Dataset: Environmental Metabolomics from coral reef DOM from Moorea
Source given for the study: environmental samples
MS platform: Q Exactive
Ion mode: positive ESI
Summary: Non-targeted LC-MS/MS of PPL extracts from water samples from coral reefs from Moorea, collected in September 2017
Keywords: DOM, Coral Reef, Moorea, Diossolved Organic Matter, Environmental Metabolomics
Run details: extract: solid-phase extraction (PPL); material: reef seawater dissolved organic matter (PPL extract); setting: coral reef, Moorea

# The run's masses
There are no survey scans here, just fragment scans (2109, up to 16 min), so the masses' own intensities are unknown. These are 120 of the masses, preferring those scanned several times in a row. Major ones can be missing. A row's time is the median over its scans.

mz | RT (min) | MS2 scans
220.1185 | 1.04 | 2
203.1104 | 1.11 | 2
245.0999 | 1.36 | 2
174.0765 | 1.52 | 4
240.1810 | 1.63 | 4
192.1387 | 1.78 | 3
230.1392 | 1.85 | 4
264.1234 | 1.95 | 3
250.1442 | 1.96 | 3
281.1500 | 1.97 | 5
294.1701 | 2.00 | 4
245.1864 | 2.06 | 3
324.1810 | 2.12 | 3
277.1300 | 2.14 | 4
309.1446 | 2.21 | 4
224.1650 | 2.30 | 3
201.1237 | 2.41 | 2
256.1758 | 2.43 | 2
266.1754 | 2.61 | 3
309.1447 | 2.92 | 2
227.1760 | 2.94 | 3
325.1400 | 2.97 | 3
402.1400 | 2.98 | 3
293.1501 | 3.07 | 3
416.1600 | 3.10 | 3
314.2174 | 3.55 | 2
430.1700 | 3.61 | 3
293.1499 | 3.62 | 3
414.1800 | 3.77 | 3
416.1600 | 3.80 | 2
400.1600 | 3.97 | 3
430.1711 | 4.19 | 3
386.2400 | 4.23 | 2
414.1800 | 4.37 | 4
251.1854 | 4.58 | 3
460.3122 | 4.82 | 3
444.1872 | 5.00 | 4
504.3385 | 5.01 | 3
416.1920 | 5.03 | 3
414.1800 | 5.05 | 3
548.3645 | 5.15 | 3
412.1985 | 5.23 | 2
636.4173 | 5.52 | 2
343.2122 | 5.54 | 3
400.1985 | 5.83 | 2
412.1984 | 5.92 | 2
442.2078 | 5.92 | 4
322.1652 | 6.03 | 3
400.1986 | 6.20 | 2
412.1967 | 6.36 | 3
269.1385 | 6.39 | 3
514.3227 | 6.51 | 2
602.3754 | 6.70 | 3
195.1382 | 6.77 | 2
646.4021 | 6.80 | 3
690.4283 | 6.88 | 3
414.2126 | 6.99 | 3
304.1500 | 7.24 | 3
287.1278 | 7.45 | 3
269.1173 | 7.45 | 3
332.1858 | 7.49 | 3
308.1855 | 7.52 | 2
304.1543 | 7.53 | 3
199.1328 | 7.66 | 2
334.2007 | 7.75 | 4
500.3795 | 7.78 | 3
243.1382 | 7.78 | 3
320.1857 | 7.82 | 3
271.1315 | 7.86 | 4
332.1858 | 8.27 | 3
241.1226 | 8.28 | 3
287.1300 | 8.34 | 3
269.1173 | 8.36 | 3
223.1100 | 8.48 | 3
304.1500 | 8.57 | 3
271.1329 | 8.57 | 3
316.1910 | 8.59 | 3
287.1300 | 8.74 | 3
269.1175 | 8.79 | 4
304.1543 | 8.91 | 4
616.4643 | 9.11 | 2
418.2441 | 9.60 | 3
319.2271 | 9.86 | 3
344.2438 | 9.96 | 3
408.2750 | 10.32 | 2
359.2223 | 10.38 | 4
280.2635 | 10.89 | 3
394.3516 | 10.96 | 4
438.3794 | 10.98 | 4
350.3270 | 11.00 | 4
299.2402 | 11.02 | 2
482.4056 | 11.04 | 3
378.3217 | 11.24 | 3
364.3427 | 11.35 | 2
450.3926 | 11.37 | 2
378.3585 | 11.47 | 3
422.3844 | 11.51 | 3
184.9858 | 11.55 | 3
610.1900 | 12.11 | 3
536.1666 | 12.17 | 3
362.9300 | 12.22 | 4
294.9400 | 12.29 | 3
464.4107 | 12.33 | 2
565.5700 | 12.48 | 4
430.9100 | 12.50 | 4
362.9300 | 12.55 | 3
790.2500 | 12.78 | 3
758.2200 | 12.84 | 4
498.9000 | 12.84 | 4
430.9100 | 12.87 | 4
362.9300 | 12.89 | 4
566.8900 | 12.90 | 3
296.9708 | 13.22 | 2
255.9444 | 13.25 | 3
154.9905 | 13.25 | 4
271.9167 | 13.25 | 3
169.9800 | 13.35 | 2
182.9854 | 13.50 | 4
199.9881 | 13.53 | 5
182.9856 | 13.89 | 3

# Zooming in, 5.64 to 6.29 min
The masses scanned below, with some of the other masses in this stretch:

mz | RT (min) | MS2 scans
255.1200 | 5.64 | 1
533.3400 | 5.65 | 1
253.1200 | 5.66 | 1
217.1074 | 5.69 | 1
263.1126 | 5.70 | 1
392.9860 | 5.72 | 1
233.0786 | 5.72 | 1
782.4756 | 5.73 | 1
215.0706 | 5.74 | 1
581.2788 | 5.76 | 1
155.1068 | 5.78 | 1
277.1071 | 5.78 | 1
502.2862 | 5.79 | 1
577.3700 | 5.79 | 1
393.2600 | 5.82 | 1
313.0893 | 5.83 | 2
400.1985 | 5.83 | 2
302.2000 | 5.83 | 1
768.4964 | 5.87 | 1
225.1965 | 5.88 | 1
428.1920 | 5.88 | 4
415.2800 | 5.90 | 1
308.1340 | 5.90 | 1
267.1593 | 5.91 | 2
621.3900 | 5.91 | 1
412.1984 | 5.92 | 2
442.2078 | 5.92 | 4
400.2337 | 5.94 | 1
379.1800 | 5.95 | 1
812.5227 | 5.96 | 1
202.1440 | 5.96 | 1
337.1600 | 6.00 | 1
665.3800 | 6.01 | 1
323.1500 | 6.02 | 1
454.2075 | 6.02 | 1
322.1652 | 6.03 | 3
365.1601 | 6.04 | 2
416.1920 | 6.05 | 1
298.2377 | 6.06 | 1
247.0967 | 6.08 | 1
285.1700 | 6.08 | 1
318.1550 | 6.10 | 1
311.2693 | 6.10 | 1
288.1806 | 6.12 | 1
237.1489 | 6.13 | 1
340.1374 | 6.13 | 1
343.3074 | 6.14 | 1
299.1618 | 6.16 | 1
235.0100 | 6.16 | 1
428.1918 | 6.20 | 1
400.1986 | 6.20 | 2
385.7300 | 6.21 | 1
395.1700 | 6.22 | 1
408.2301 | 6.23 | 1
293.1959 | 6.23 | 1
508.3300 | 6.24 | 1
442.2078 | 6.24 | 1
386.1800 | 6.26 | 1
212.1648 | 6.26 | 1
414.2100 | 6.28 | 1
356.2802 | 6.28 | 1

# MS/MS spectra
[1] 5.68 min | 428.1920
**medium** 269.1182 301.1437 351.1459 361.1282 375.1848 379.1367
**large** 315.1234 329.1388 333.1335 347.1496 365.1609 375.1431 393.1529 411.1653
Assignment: Likely formula C20H26O9 ([M+NH4]+, ion C20H30NO9+).
Peaks:
m/z 269.1182 C17H17O3+
m/z 301.1437 C18H21O4+
m/z 315.1234 C18H19O5+
m/z 329.1388 C19H21O5+
m/z 333.1335 C18H21O6+
m/z 347.1496 C19H23O6+
m/z 361.1282 C19H21O7+
m/z 365.1609 C19H25O7+ (CH5NO2 lost)
m/z 411.1653 C20H27O9+ (NH3 lost)

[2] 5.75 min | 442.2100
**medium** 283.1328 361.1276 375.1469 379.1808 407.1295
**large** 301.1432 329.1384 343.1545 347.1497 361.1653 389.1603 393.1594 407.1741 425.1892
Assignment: Losses from the precursor: H2O + NH3 to 407.1741.

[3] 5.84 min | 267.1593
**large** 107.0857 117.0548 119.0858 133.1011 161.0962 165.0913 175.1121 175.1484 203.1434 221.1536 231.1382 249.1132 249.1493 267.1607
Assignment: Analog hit: Damsin | C=C1C(=O)OC2C1CCC(C)C1CCC(=O)C12C | [M+H]+ | delta +18.0106 | +H2O. (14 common, 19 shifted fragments) That gives C15H23O4+. Treat the relationship as a lead only.
Peaks:
m/z 107.0857 C8H11+
m/z 119.0858 C9H11+
m/z 133.1011 C10H13+
m/z 161.0962 C11H13O+
m/z 165.0913 C10H13O2+
m/z 175.1121 C12H15O+ (C3H8O3 lost)
m/z 175.1484 C13H19+ (C2H4O4 lost)
m/z 203.1434 C14H19O+ (CH2O2 + H2O lost)
m/z 221.1536 C14H21O2+ (CH2O2 lost)
m/z 231.1382 C15H19O2+ (2 H2O lost)
m/z 249.1493 C15H21O3+ (H2O lost)
m/z 267.1607 precursor

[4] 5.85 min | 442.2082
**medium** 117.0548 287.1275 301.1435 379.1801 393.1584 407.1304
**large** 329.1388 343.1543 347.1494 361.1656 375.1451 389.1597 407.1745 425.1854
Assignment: Likely formula C21H28O9 ([M+NH4]+, ion C21H32NO9+).
Peaks:
m/z 117.0548 C5H9O3+
m/z 301.1435 C18H21O4+
m/z 329.1388 C19H21O5+
m/z 343.1543 C20H23O5+
m/z 347.1494 C19H23O6+
m/z 361.1656 C20H25O6+
m/z 375.1451 C20H23O7+
m/z 389.1597 C21H25O7+ (2 H2O + NH3 lost)

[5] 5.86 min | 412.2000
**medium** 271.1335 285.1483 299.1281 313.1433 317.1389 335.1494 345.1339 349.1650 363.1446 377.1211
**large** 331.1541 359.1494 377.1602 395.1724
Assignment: Losses from the precursor: NH3 to 395.1724.

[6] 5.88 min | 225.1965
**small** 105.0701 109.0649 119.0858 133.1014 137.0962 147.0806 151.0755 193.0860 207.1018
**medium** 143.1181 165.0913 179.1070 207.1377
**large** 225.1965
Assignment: Likely formula C13H24N2O ([M+H]+, ion C13H25N2O+). This scan alone may not settle the call.
Peaks:
m/z 105.0701 C8H9+
m/z 109.0649 C7H9O+
m/z 119.0858 C9H11+
m/z 133.1014 C10H13+
m/z 137.0962 C9H13O+ (C4H12N2 lost)
m/z 143.1181 C7H15N2O+ (C6H10 lost)
m/z 225.1965 precursor

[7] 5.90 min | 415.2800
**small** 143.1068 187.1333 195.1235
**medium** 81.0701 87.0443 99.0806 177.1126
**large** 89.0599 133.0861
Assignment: Small ions: 143.1068 C8H15O2+, 133.0861 C6H13O3+, 99.0806 C6H11O+, 89.0599 C4H9O2+, 87.0443 C4H7O2+, 81.0701 C6H9+. Often a marker: 133.0861 (polyethylene glycol unit), 89.0599 (polyethylene glycol unit); isomers are possible. Tentative formulas, best first: C21H39N2O6+ 0.21.

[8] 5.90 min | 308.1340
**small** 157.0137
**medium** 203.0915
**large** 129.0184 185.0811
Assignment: Likely formula C12H18O8 ([M+NH4]+, ion C12H22NO8+). This ion alone may not settle the call.
Peaks:
m/z 129.0184 C5H5O4+
m/z 157.0137 C6H5O5+
m/z 185.0811 C9H13O4+
m/z 203.0915 C9H15O5+

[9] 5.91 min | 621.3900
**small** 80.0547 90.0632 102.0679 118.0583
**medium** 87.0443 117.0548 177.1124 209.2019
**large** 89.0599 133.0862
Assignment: Ion formula probably C27H58NO14+. The selected precursor is its M+1 isotope peak.

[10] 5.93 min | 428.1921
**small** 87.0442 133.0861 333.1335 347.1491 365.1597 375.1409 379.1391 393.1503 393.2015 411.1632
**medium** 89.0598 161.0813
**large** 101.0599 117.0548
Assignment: Likely formula C20H26O9 ([M+NH4]+, ion C20H30NO9+). This scan alone may not settle the call.
Peaks:
m/z 87.0442 C4H7O2+
m/z 89.0598 C4H9O2+
m/z 101.0599 C5H9O2+
m/z 117.0548 C5H9O3+
m/z 133.0861 C6H13O3+
m/z 161.0813 C7H13O4+
m/z 333.1335 C18H21O6+
m/z 347.1491 C19H23O6+
m/z 365.1597 C19H25O7+ (CH5NO2 lost)
m/z 379.1391 C19H23O8+

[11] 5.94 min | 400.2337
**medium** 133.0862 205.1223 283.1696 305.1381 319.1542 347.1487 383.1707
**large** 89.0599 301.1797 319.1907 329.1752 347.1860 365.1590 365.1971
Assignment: Likely formula C20H30O7 ([M+NH4]+, ion C20H34NO7+).
Peaks:
m/z 89.0599 C4H9O2+
m/z 133.0862 C6H13O3+
m/z 205.1223 C13H17O2+
m/z 283.1696 C19H23O2+
m/z 301.1797 C19H25O3+
m/z 305.1381 C17H21O5+
m/z 319.1542 C18H23O5+
m/z 319.1907 C19H27O4+
m/z 329.1752 C20H25O4+
m/z 347.1860 C20H27O5+ (2 H2O + NH3 lost)
m/z 365.1971 C20H29O6+ (H2O + NH3 lost)

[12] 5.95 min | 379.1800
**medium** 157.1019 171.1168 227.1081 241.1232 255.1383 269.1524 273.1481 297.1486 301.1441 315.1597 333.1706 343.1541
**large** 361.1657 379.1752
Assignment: Reads as calcium adduct ion (CaC16H34NO4Cl+).

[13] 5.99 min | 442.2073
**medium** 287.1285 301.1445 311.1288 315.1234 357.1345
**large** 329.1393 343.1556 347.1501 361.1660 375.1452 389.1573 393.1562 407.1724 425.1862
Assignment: Likely formula C21H28O9 ([M+NH4]+, ion C21H32NO9+).
Peaks:
m/z 301.1445 C18H21O4+
m/z 311.1288 C19H19O4+
m/z 315.1234 C18H19O5+
m/z 329.1393 C19H21O5+
m/z 347.1501 C19H23O6+
m/z 357.1345 C20H21O6+
m/z 361.1660 C20H25O6+
m/z 375.1452 C20H23O7+

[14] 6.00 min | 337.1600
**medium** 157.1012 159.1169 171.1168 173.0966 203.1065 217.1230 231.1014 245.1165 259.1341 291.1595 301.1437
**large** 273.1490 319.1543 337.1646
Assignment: Reads as calcium adduct ion (CaC13H31NO4S+).

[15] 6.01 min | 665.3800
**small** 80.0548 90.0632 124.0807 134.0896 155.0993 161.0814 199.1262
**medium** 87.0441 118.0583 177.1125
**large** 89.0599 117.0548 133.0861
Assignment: Ion formula probably C28H58NO16+. The selected precursor is its M+1 isotope peak.

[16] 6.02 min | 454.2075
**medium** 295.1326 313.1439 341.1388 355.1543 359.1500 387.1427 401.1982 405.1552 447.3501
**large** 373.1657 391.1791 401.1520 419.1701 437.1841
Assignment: Ion formula C22H32NO9+; adduct and structure open.
Peaks:
m/z 295.1326 C19H19O3+
m/z 313.1439 C19H21O4+
m/z 341.1388 C20H21O5+
m/z 355.1543 C21H23O5+
m/z 359.1500 C20H23O6+
m/z 373.1657 C21H25O6+
m/z 405.1552 C21H25O8+
m/z 419.1701 C22H27O8+ (H2O + NH3 lost)

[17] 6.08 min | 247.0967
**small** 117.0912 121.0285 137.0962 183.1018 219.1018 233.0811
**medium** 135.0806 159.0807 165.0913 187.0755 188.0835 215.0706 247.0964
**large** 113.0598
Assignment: Ion formula C14H15O4+; adduct and structure open.
Peaks:
m/z 113.0598 C6H9O2+
m/z 121.0285 C7H5O2+
m/z 135.0806 C9H11O+
m/z 159.0807 C11H11O+ (C3H4O3 lost)
m/z 165.0913 C10H13O2+ (C4H2O2 lost)
m/z 187.0755 C12H11O2+ (C2H4O2 lost)
m/z 188.0835 C12H12O2+•
m/z 215.0706 C13H11O3+ (CH4O lost)
m/z 219.1018 C13H15O3+ (CO lost)
m/z 233.0811 C13H13O4+ (CH2 lost)
m/z 247.0964 precursor

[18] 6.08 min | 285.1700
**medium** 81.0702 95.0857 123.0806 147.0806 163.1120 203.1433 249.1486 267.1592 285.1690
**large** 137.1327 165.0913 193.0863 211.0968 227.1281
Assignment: Ion formula C15H25O5+; adduct and structure open.
Peaks:
m/z 81.0702 C6H9+
m/z 95.0857 C7H11+
m/z 123.0806 C8H11O+
m/z 137.1327 C10H17+
m/z 147.0806 C10H11O+
m/z 163.1120 C11H15O+
m/z 165.0913 C10H13O2+
m/z 203.1433 C14H19O+
m/z 211.0968 C11H15O4+ (C4H10O lost)
m/z 227.1281 C12H19O4+ (C3H6O lost)
m/z 249.1486 C15H21O3+ (2 H2O lost)
m/z 267.1592 C15H23O4+ (H2O lost)
m/z 285.1690 precursor

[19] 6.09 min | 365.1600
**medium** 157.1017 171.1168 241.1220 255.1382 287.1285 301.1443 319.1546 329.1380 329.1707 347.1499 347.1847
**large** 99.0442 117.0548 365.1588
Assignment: Ion formula C19H25O7+; adduct and structure open.
Peaks:
m/z 99.0442 C5H7O2+
m/z 117.0548 C5H9O3+
m/z 157.1017 C12H13+
m/z 171.1168 C13H15+
m/z 241.1220 C16H17O2+
m/z 255.1382 C17H19O2+
m/z 287.1285 C17H19O4+ (C2H6O3 lost)
m/z 301.1443 C18H21O4+ (CH2O2 + H2O lost)
m/z 319.1546 C18H23O5+ (CH2O2 lost)
m/z 329.1380 C19H21O5+ (2 H2O lost)
m/z 347.1499 C19H23O6+ (H2O lost)
m/z 365.1588 precursor

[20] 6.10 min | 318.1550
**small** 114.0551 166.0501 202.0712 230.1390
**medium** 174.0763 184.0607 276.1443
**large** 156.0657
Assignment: Ion formula C14H24NO7+; adduct and structure open.
Peaks:
m/z 114.0551 C5H8NO2+
m/z 156.0657 C7H10NO3+
m/z 166.0501 C8H8NO3+
m/z 174.0763 C7H12NO4+
m/z 184.0607 C8H10NO4+
m/z 202.0712 C8H12NO5+
m/z 230.1390 C11H20NO4+ (C3H4O3 lost)
m/z 276.1443 C12H22NO6+ (C2H2O lost)

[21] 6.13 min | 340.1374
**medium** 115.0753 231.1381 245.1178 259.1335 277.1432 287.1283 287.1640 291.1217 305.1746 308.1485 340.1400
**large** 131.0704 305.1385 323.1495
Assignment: Ion formula C14H23NNaO7+; adduct and structure open. This ion alone may not settle the call.

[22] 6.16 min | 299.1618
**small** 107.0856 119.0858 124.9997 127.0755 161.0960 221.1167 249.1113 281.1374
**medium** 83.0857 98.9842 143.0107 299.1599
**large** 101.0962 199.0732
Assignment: [M+H]+ of C12H27O6P; probably Bis(2-butoxyethyl) hydrogen phosphate, CCCCOCCOP(=O)(O)OCCOCCCC or a near isomer.
Ranked candidates for C12H27O6P [M+H]+:
Bis(2-butoxyethyl) hydrogen phosphate, CCCCOCCOP(=O)(O)OCCOCCCC, p=0.28
something else, p=0.72
Peaks:
m/z 83.0857 C6H11+
m/z 98.9842 H4O4P+
m/z 101.0962 C6H13O+
m/z 107.0856 C8H11+
m/z 119.0858 C9H11+
m/z 124.9997 C2H6O4P+
m/z 127.0755 C7H11O2+
m/z 143.0107 C2H8O5P+
m/z 161.0960 C11H13O+
m/z 199.0732 C6H16O5P+
m/z 299.1599 precursor

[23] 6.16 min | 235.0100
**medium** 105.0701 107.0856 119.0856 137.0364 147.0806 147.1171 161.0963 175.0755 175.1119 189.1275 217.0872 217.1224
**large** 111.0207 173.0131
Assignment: No confident match or formula.

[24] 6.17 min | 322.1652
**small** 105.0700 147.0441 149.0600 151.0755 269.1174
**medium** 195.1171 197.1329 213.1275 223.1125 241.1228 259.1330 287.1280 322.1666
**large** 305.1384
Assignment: Likely formula C17H20O5 ([M+NH4]+, ion C17H24NO5+).
Peaks:
m/z 105.0700 C8H9+
m/z 147.0441 C9H7O2+
m/z 149.0600 C9H9O2+
m/z 151.0755 C9H11O2+
m/z 195.1171 C15H15+
m/z 197.1329 C15H17+
m/z 213.1275 C15H17O+
m/z 223.1125 C16H15O+
m/z 241.1228 C16H17O2+
m/z 259.1330 C16H19O3+ (CH5NO2 lost)
m/z 269.1174 C17H17O3+ (2 H2O + NH3 lost)
m/z 287.1280 C17H19O4+ (H2O + NH3 lost)
m/z 305.1384 C17H21O5+ (NH3 lost)
m/z 322.1666 precursor

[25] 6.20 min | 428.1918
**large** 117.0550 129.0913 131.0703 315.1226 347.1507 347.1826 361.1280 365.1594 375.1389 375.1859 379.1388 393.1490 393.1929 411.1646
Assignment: Likely formula C20H26O9 ([M+NH4]+, ion C20H30NO9+).
Peaks:
m/z 117.0550 C5H9O3+
m/z 129.0913 C7H13O2+
m/z 131.0703 C6H11O3+
m/z 315.1226 C18H19O5+
m/z 361.1280 C19H21O7+
m/z 365.1594 C19H25O7+ (CH5NO2 lost)
m/z 379.1388 C19H23O8+
m/z 411.1646 C20H27O9+ (NH3 lost)

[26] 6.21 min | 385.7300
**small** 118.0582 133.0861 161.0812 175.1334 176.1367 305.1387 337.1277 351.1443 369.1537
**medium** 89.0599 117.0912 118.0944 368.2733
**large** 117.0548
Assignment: Small ions: 161.0812 C7H13O4+, 133.0861 C6H13O3+, 117.0912 C6H13O2+, 117.0548 C5H9O3+, 89.0599 C4H9O2+.

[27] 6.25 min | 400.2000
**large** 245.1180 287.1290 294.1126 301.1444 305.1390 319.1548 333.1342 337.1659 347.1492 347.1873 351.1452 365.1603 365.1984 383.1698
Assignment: Unassigned.

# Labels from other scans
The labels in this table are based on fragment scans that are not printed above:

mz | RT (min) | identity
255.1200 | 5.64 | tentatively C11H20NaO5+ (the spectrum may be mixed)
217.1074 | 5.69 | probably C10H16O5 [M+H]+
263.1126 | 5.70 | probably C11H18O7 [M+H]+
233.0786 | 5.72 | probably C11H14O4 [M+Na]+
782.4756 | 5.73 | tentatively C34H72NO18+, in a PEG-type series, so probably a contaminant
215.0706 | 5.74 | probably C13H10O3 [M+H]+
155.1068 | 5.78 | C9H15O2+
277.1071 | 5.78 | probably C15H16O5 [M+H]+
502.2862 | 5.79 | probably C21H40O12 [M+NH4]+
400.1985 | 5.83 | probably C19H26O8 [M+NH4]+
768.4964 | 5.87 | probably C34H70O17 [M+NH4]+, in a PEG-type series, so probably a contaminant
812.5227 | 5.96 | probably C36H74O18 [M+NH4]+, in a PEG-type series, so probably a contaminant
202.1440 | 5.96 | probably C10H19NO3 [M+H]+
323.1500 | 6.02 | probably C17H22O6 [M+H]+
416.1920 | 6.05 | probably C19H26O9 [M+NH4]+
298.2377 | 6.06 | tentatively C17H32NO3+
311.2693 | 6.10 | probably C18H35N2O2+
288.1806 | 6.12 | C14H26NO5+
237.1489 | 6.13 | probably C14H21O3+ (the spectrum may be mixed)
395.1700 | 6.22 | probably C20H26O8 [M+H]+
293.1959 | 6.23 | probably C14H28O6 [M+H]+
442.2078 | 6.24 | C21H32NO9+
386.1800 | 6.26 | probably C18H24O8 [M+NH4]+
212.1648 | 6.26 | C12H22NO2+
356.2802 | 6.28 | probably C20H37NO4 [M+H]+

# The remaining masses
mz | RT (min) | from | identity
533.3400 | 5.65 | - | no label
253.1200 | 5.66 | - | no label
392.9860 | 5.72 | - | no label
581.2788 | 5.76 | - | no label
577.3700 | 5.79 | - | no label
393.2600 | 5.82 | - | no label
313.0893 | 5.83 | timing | probably [M+Na]+ of the molecule that gives 308.1340 (C12H18O8)
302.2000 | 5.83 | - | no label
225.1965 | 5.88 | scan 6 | probably C13H24N2O [M+H]+
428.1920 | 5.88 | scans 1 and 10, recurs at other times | probably C20H26O9 [M+NH4]+ (perhaps background, or a peak's tail)
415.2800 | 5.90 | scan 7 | no label
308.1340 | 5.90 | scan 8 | probably C12H18O8 [M+NH4]+
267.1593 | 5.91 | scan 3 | C15H23O4+
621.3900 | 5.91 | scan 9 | perhaps an isotope peak of C27H58NO14+
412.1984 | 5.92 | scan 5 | no label
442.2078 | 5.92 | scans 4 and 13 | probably C21H28O9 [M+NH4]+
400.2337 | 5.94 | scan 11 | probably C20H30O7 [M+NH4]+
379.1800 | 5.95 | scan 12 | probably a calcium adduct ion
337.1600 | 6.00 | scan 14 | probably a calcium adduct ion
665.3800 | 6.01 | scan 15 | perhaps an isotope peak of C28H58NO16+
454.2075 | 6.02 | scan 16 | C22H32NO9+
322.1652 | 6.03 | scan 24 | probably C17H20O5 [M+NH4]+
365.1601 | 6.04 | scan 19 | C19H25O7+
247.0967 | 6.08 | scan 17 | C14H15O4+
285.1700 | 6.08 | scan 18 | C15H25O5+
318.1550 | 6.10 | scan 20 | C14H24NO7+
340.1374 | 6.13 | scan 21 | probably C14H23NNaO7+
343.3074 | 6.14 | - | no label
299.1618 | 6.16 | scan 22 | likely Bis(2-butoxyethyl) hydrogen phosphate or an isomer, C12H27O6P [M+H]+, usually a lab contaminant
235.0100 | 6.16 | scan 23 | no label
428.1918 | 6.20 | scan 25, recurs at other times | probably C20H26O9 [M+NH4]+ (perhaps background, or a peak's tail)
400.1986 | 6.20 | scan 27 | no label
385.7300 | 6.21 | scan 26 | no label
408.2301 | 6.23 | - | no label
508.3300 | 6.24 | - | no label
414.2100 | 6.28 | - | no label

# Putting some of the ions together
- At 5.90 min, 2 masses probably come from one molecule, C12H18O8: 308.1340 [M+NH4]+ and 313.0893 [M+Na]+.